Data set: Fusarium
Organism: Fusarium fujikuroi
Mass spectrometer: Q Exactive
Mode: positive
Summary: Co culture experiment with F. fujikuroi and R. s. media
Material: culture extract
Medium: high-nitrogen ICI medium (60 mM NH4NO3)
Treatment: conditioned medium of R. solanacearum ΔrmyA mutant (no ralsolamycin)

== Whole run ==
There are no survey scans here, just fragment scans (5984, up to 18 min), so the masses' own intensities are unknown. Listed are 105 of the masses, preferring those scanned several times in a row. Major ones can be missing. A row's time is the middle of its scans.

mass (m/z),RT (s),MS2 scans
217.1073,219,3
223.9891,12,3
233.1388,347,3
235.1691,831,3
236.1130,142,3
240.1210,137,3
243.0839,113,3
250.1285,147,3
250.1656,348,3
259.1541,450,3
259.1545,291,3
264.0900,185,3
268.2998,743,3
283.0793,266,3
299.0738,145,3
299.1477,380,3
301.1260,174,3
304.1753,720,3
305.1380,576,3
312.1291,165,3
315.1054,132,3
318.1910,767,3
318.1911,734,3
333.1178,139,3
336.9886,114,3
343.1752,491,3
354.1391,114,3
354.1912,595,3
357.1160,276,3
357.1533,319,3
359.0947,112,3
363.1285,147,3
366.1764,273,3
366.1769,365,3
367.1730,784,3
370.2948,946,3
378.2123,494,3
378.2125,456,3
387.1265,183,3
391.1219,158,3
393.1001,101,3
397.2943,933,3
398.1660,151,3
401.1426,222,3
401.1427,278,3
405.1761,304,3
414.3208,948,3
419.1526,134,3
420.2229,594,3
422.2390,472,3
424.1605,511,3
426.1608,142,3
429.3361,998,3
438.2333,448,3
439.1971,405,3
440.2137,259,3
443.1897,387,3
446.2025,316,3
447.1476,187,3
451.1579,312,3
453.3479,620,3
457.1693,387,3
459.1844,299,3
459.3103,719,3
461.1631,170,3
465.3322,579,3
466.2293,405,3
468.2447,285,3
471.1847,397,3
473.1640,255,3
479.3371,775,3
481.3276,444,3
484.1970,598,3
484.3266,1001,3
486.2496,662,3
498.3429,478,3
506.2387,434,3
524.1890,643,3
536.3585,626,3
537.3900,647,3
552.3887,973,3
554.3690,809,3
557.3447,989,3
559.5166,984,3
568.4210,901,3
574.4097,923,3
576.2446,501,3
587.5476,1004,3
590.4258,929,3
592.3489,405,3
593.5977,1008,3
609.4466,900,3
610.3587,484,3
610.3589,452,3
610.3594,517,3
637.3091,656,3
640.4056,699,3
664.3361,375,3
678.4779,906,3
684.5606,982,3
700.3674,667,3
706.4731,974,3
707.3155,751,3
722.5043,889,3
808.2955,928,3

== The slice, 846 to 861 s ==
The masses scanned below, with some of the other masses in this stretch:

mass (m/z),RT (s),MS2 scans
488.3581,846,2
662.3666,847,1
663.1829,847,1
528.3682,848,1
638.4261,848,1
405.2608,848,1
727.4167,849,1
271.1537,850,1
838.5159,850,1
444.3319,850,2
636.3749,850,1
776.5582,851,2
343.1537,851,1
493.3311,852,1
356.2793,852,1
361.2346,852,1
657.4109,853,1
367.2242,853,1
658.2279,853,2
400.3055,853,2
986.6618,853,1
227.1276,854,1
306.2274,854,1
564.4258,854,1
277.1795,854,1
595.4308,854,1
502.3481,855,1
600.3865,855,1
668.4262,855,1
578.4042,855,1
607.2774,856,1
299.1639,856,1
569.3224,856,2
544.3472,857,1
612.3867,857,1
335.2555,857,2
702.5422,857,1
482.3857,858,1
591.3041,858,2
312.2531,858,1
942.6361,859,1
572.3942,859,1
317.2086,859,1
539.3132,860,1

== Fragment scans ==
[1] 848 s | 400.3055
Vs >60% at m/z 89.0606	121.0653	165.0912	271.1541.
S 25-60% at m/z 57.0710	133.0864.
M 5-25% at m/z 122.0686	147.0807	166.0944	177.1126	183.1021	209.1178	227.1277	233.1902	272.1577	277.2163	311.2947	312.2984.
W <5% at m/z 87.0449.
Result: Peaks explained: 271.1541 C14H23O5+, 165.0912 C10H13O2+, 121.0653 C8H9O+, 57.0710 C4H9+. Likely Triton X-45(n=4), CC(C)(C)CC(C)(C)c1ccc(OCCOCCOCCOCCO)cc1 (C22H38O5, [M+NH4]+). (p = 0.78). Class: Benzene and substituted derivatives.
Candidates for C22H38O5 [M+NH4]+, with the chance of each:
- Triton X-45(n=4), CC(C)(C)CC(C)(C)c1ccc(OCCOCCOCCOCCO)cc1 (0.78)
- other (0.22)

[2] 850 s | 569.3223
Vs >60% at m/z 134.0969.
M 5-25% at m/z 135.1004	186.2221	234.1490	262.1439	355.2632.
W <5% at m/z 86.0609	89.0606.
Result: C32H45N2O7+; most likely C32H44N2O7 as [M+H]+. No structure assigned. Another ion of the same compound would help confirm this. (p = 0.82)

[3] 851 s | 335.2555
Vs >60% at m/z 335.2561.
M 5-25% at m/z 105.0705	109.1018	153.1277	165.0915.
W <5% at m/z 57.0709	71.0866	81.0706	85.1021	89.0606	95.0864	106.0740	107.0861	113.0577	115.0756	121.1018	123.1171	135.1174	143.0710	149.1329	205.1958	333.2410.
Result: By mass alone: 121.1018 C9H13+, 109.1018 C8H13+, 105.0705 C8H9+, 95.0864 C7H11+, 89.0606 C4H9O2+. Ranked ion formulas (unconfirmed): C19H36NaO3+, score 0.12. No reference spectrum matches.

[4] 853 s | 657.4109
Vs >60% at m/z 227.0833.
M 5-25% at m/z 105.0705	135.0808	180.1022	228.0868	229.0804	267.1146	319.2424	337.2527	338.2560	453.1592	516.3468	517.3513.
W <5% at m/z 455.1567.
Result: Ion formula probably C37H57N2O8+. Another ion of the same compound would help confirm this. (p = 0.65)

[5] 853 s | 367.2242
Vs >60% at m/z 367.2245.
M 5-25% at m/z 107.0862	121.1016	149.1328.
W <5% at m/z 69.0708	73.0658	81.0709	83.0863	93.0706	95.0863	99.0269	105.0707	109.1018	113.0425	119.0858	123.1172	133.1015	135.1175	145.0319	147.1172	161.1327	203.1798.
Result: Assigned product ions: 203.1798 C15H23+, 149.1328 C11H17+, 121.1016 C9H13+, 109.1018 C8H13+, 107.0862 C8H11+, 95.0863 C7H11+. Ion formula probably C22H32NaO3+. (p = 0.72)

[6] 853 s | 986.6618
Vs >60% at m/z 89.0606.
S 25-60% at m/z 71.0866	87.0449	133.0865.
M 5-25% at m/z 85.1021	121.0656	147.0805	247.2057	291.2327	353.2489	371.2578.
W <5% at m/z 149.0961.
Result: Assigned ions: 89.0606 C4H9O2+, 87.0449 C4H7O2+. [M+NH4]+ of C49H92O18; a weak lead is CCCCCCCCCc1ccc(OCCOCCOCCOCCOCCOCCOCCOCCOCCOCCOCCOCCOCCOCCOCCOCCOCCO)cc1 or something close to it. (p = 0.52).
Candidates for C49H92O18 [M+NH4]+, with the chance of each:
- CCCCCCCCCc1ccc(OCCOCCOCCOCCOCCOCCOCCOCCOCCOCCOCCOCCOCCOCCOCCOCCOCCO)cc1 (0.37)
- CCCCCCC(C)(C)c1ccc(OCCOCCOCCOCCOCCOCCOCCOCCOCCOCCOCCOCCOCCOCCOCCOCCOCCO)cc1 (0.08)
- CCCCCC(C)(CC)c1ccc(OCCOCCOCCOCCOCCOCCOCCOCCOCCOCCOCCOCCOCCOCCOCCOCCOCCO)cc1 (0.07)
- other (0.48)

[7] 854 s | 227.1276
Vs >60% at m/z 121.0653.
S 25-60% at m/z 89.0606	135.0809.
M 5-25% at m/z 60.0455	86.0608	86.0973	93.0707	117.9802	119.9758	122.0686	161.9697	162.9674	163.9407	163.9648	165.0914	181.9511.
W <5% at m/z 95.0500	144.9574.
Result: By mass alone: 93.0707 C7H9+, 89.0606 C4H9O2+, 86.0973 C5H12N+, 60.0455 C2H6NO+. No formula scored well. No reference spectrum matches.

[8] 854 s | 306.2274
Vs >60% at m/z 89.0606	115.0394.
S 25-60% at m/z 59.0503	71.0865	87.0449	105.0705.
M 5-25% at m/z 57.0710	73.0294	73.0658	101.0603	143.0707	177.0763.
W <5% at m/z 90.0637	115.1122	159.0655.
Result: C15H32NO5+; most likely C15H28O5 as [M+NH4]+. No structure assigned. (p = 0.92)

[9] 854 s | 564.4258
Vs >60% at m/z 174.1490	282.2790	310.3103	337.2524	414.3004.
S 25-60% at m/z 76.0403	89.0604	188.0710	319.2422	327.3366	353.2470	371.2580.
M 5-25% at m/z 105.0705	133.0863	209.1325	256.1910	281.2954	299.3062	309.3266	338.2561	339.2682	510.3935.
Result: Fragment formulas: 310.3103 C20H40NO+, 282.2790 C18H36NO+, 188.0710 C11H10NO2+, 174.1490 C9H20NO2+, 105.0705 C8H9+, 76.0403 C2H6NO2+. C33H58NO6+; most likely C33H57NO6 as [M+H]+. No structure assigned. (p = 0.90) Class: Steroids and steroid derivatives.

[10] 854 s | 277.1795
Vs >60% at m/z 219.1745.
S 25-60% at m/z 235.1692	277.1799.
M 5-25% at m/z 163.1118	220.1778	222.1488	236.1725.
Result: Ion formula C17H25O3+; adduct and structure open. (p = 0.90)

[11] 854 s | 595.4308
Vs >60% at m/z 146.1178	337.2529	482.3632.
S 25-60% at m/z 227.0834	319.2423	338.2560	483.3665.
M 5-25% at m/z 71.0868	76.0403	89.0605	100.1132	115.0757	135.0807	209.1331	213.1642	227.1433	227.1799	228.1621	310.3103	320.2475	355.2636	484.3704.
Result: C33H59N2O7+; most likely C33H55NO7 as [M+NH4]+. No structure assigned. (p = 0.89) Class: Steroids and steroid derivatives.

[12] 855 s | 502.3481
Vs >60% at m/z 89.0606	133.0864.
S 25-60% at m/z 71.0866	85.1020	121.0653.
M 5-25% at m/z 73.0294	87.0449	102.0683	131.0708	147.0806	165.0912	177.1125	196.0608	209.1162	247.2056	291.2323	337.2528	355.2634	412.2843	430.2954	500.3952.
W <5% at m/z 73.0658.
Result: By mass alone: 89.0606 C4H9O2+, 87.0449 C4H7O2+, 85.1020 C6H13+, 73.0294 C3H5O2+, 71.0866 C5H11+. No formula scored well. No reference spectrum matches.

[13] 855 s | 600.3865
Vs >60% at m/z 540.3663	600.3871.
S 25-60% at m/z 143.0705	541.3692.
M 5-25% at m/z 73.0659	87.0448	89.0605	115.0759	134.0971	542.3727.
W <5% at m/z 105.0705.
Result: Appears at about the same time as scan 11, and together they fit one molecule, C33H55NO7, as [M+NH4]+ there and [M+Na]+ here. So this ion is probably C33H55NNaO7+.

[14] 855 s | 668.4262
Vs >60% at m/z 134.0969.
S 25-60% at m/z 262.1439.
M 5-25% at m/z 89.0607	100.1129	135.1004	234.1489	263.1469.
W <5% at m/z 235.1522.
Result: By mass alone: 134.0969 C9H12N+, 100.1129 C6H14N+, 89.0607 C4H9O2+. No formula scored well. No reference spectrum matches.

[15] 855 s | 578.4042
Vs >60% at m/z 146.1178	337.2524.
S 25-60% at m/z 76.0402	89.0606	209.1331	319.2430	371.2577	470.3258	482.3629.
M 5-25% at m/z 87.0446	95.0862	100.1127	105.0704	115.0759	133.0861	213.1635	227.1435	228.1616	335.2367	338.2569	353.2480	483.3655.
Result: Appears at about the same time as scan 11, and the two masses fit one molecule, C33H55NO7, as [M+NH4]+ there and [M+H]+ here. So this ion is probably C33H56NO7+.

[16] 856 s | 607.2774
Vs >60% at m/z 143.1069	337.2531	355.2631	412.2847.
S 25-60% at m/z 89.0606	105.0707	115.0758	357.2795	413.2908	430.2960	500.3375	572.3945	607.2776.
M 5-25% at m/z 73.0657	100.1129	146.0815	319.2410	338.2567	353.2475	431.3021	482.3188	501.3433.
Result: Comes out with scan 2, and together they fit one molecule, C32H44N2O7, as [M+H]+ there and [M+K]+ here. From this scan alone: By mass alone: 146.0815 C6H12NO3+, 105.0707 C8H9+, 100.1129 C6H14N+, 89.0606 C4H9O2+, 73.0657 C4H9O+. No formula scored well. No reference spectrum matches.

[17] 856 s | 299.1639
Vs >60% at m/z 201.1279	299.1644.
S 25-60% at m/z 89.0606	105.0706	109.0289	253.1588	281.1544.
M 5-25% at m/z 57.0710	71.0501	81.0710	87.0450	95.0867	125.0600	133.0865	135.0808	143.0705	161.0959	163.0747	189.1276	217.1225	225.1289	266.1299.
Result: Ion formula C19H23O3+; adduct and structure open. (p = 1.00)

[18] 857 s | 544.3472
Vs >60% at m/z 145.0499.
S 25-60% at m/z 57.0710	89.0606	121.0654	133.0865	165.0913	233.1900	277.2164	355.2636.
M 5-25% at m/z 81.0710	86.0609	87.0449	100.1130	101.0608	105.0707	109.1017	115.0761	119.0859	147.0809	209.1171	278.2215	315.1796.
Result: By mass alone: 105.0707 C8H9+, 89.0606 C4H9O2+, 87.0449 C4H7O2+, 86.0609 C4H8NO+, 57.0710 C4H9+. No formula scored well. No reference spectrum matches.

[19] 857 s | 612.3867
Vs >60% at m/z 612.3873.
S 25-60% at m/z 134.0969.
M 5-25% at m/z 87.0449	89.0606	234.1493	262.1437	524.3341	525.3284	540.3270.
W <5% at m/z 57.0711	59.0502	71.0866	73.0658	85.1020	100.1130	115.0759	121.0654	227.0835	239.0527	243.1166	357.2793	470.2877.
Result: By mass alone: 134.0969 C9H12N+, 89.0606 C4H9O2+, 87.0449 C4H7O2+, 71.0866 C5H11+, 57.0711 C4H9+. No formula scored well. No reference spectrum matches.

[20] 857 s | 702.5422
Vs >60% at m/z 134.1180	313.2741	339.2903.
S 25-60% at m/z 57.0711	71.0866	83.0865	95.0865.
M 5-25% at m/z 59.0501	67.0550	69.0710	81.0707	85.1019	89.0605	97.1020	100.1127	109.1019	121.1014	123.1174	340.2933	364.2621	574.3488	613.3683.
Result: C39H77NO7P+; most likely C39H76NO7P as [M+H]+. No structure assigned. (p = 0.98) Class: Glycerophospholipids.

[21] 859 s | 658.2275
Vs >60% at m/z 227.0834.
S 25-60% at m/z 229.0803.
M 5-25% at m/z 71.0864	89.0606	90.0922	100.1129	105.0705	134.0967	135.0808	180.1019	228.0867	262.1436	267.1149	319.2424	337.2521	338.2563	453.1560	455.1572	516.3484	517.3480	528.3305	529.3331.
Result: By mass alone: 134.0967 C9H12N+, 105.0705 C8H9+, 100.1129 C6H14N+, 90.0922 C4H12NO+, 89.0606 C4H9O2+. No formula scored well. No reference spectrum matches.

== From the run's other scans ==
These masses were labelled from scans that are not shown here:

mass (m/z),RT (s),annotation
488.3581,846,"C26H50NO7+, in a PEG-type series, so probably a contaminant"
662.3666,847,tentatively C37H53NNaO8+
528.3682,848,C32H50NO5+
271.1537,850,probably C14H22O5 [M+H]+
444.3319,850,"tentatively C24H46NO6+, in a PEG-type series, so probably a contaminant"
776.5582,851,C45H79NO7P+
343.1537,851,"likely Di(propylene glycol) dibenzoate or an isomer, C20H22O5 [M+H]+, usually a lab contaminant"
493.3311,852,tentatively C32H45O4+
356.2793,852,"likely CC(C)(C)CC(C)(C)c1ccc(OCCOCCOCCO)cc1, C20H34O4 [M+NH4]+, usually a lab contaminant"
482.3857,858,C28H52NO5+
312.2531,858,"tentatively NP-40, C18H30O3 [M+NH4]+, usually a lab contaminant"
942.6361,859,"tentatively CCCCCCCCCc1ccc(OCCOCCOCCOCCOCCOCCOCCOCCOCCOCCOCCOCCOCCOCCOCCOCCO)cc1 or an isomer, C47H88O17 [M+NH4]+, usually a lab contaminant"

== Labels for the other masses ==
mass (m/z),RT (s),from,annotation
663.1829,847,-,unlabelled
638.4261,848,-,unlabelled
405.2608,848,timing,"probably [M+Na]+ of the molecule that gives 400.3055 (likely Triton X-45(n=4)), usually a lab contaminant"
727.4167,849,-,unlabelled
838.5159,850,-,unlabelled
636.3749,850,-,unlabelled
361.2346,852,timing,"probably [M+Na]+ of the molecule that gives 356.2793 (likely CC(C)(C)CC(C)(C)c1ccc(OCCOCCOCCO)cc1), usually a lab contaminant"
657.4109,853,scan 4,tentatively C37H57N2O8+
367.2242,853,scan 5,tentatively C22H32NaO3+
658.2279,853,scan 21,unlabelled
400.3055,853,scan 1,"likely Triton X-45(n=4), C22H38O5 [M+NH4]+, usually a lab contaminant"
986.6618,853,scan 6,"tentatively CCCCCCCCCc1ccc(OCCOCCOCCOCCOCCOCCOCCOCCOCCOCCOCCOCCOCCOCCOCCOCCOCCO)cc1 or an isomer, C49H92O18 [M+NH4]+, usually a lab contaminant"
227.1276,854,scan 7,unlabelled
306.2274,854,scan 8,probably C15H28O5 [M+NH4]+
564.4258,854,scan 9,probably C33H57NO6 [M+H]+
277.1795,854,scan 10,C17H25O3+
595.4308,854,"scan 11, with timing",probably [M+NH4]+ of the molecule that gives 578.4042 (C33H55NO7)
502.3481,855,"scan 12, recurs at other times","unlabelled (perhaps background, or a peak's tail)"
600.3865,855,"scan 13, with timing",probably [M+Na]+ of the molecule that gives 578.4042 (C33H55NO7)
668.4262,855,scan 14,unlabelled
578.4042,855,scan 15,probably C33H55NO7 [M+H]+
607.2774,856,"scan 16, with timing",probably [M+K]+ of the molecule that gives 569.3224 (C32H44N2O7)
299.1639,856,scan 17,C19H23O3+
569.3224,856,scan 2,probably C32H44N2O7 [M+H]+
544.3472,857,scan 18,unlabelled
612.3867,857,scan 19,unlabelled
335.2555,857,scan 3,unlabelled
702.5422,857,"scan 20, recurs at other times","probably C39H76NO7P [M+H]+ (perhaps background, or a peak's tail)"
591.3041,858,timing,probably [M+Na]+ of the molecule that gives 569.3224 (C32H44N2O7)
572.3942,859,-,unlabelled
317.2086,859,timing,"probably [M+Na]+ of the molecule that gives 312.2531 (tentatively NP-40), usually a lab contaminant"
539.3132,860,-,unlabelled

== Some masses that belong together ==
- At 852 s, 2 masses probably come from one molecule, likely CC(C)(C)CC(C)(C)c1ccc(OCCOCCOCCO)cc1 (C20H34O4), usually a lab contaminant: 356.2793 [M+NH4]+ and 361.2346 [M+Na]+.
- At 853 s, 2 masses probably come from one molecule, likely Triton X-45(n=4) (C22H38O5), usually a lab contaminant: 400.3055 [M+NH4]+ and 405.2608 [M+Na]+.
- At 855 s, 3 masses probably come from one molecule, C33H55NO7: 578.4042 [M+H]+, 600.3865 [M+Na]+ and 595.4308 [M+NH4]+.
- At 856 s, 3 masses probably come from one molecule, C32H44N2O7: 569.3224 [M+H]+, 591.3041 [M+Na]+ and 607.2774 [M+K]+.
- At 858 s, 2 masses probably come from one molecule, tentatively NP-40 (C18H30O3), usually a lab contaminant: 312.2531 [M+NH4]+ and 317.2086 [M+Na]+.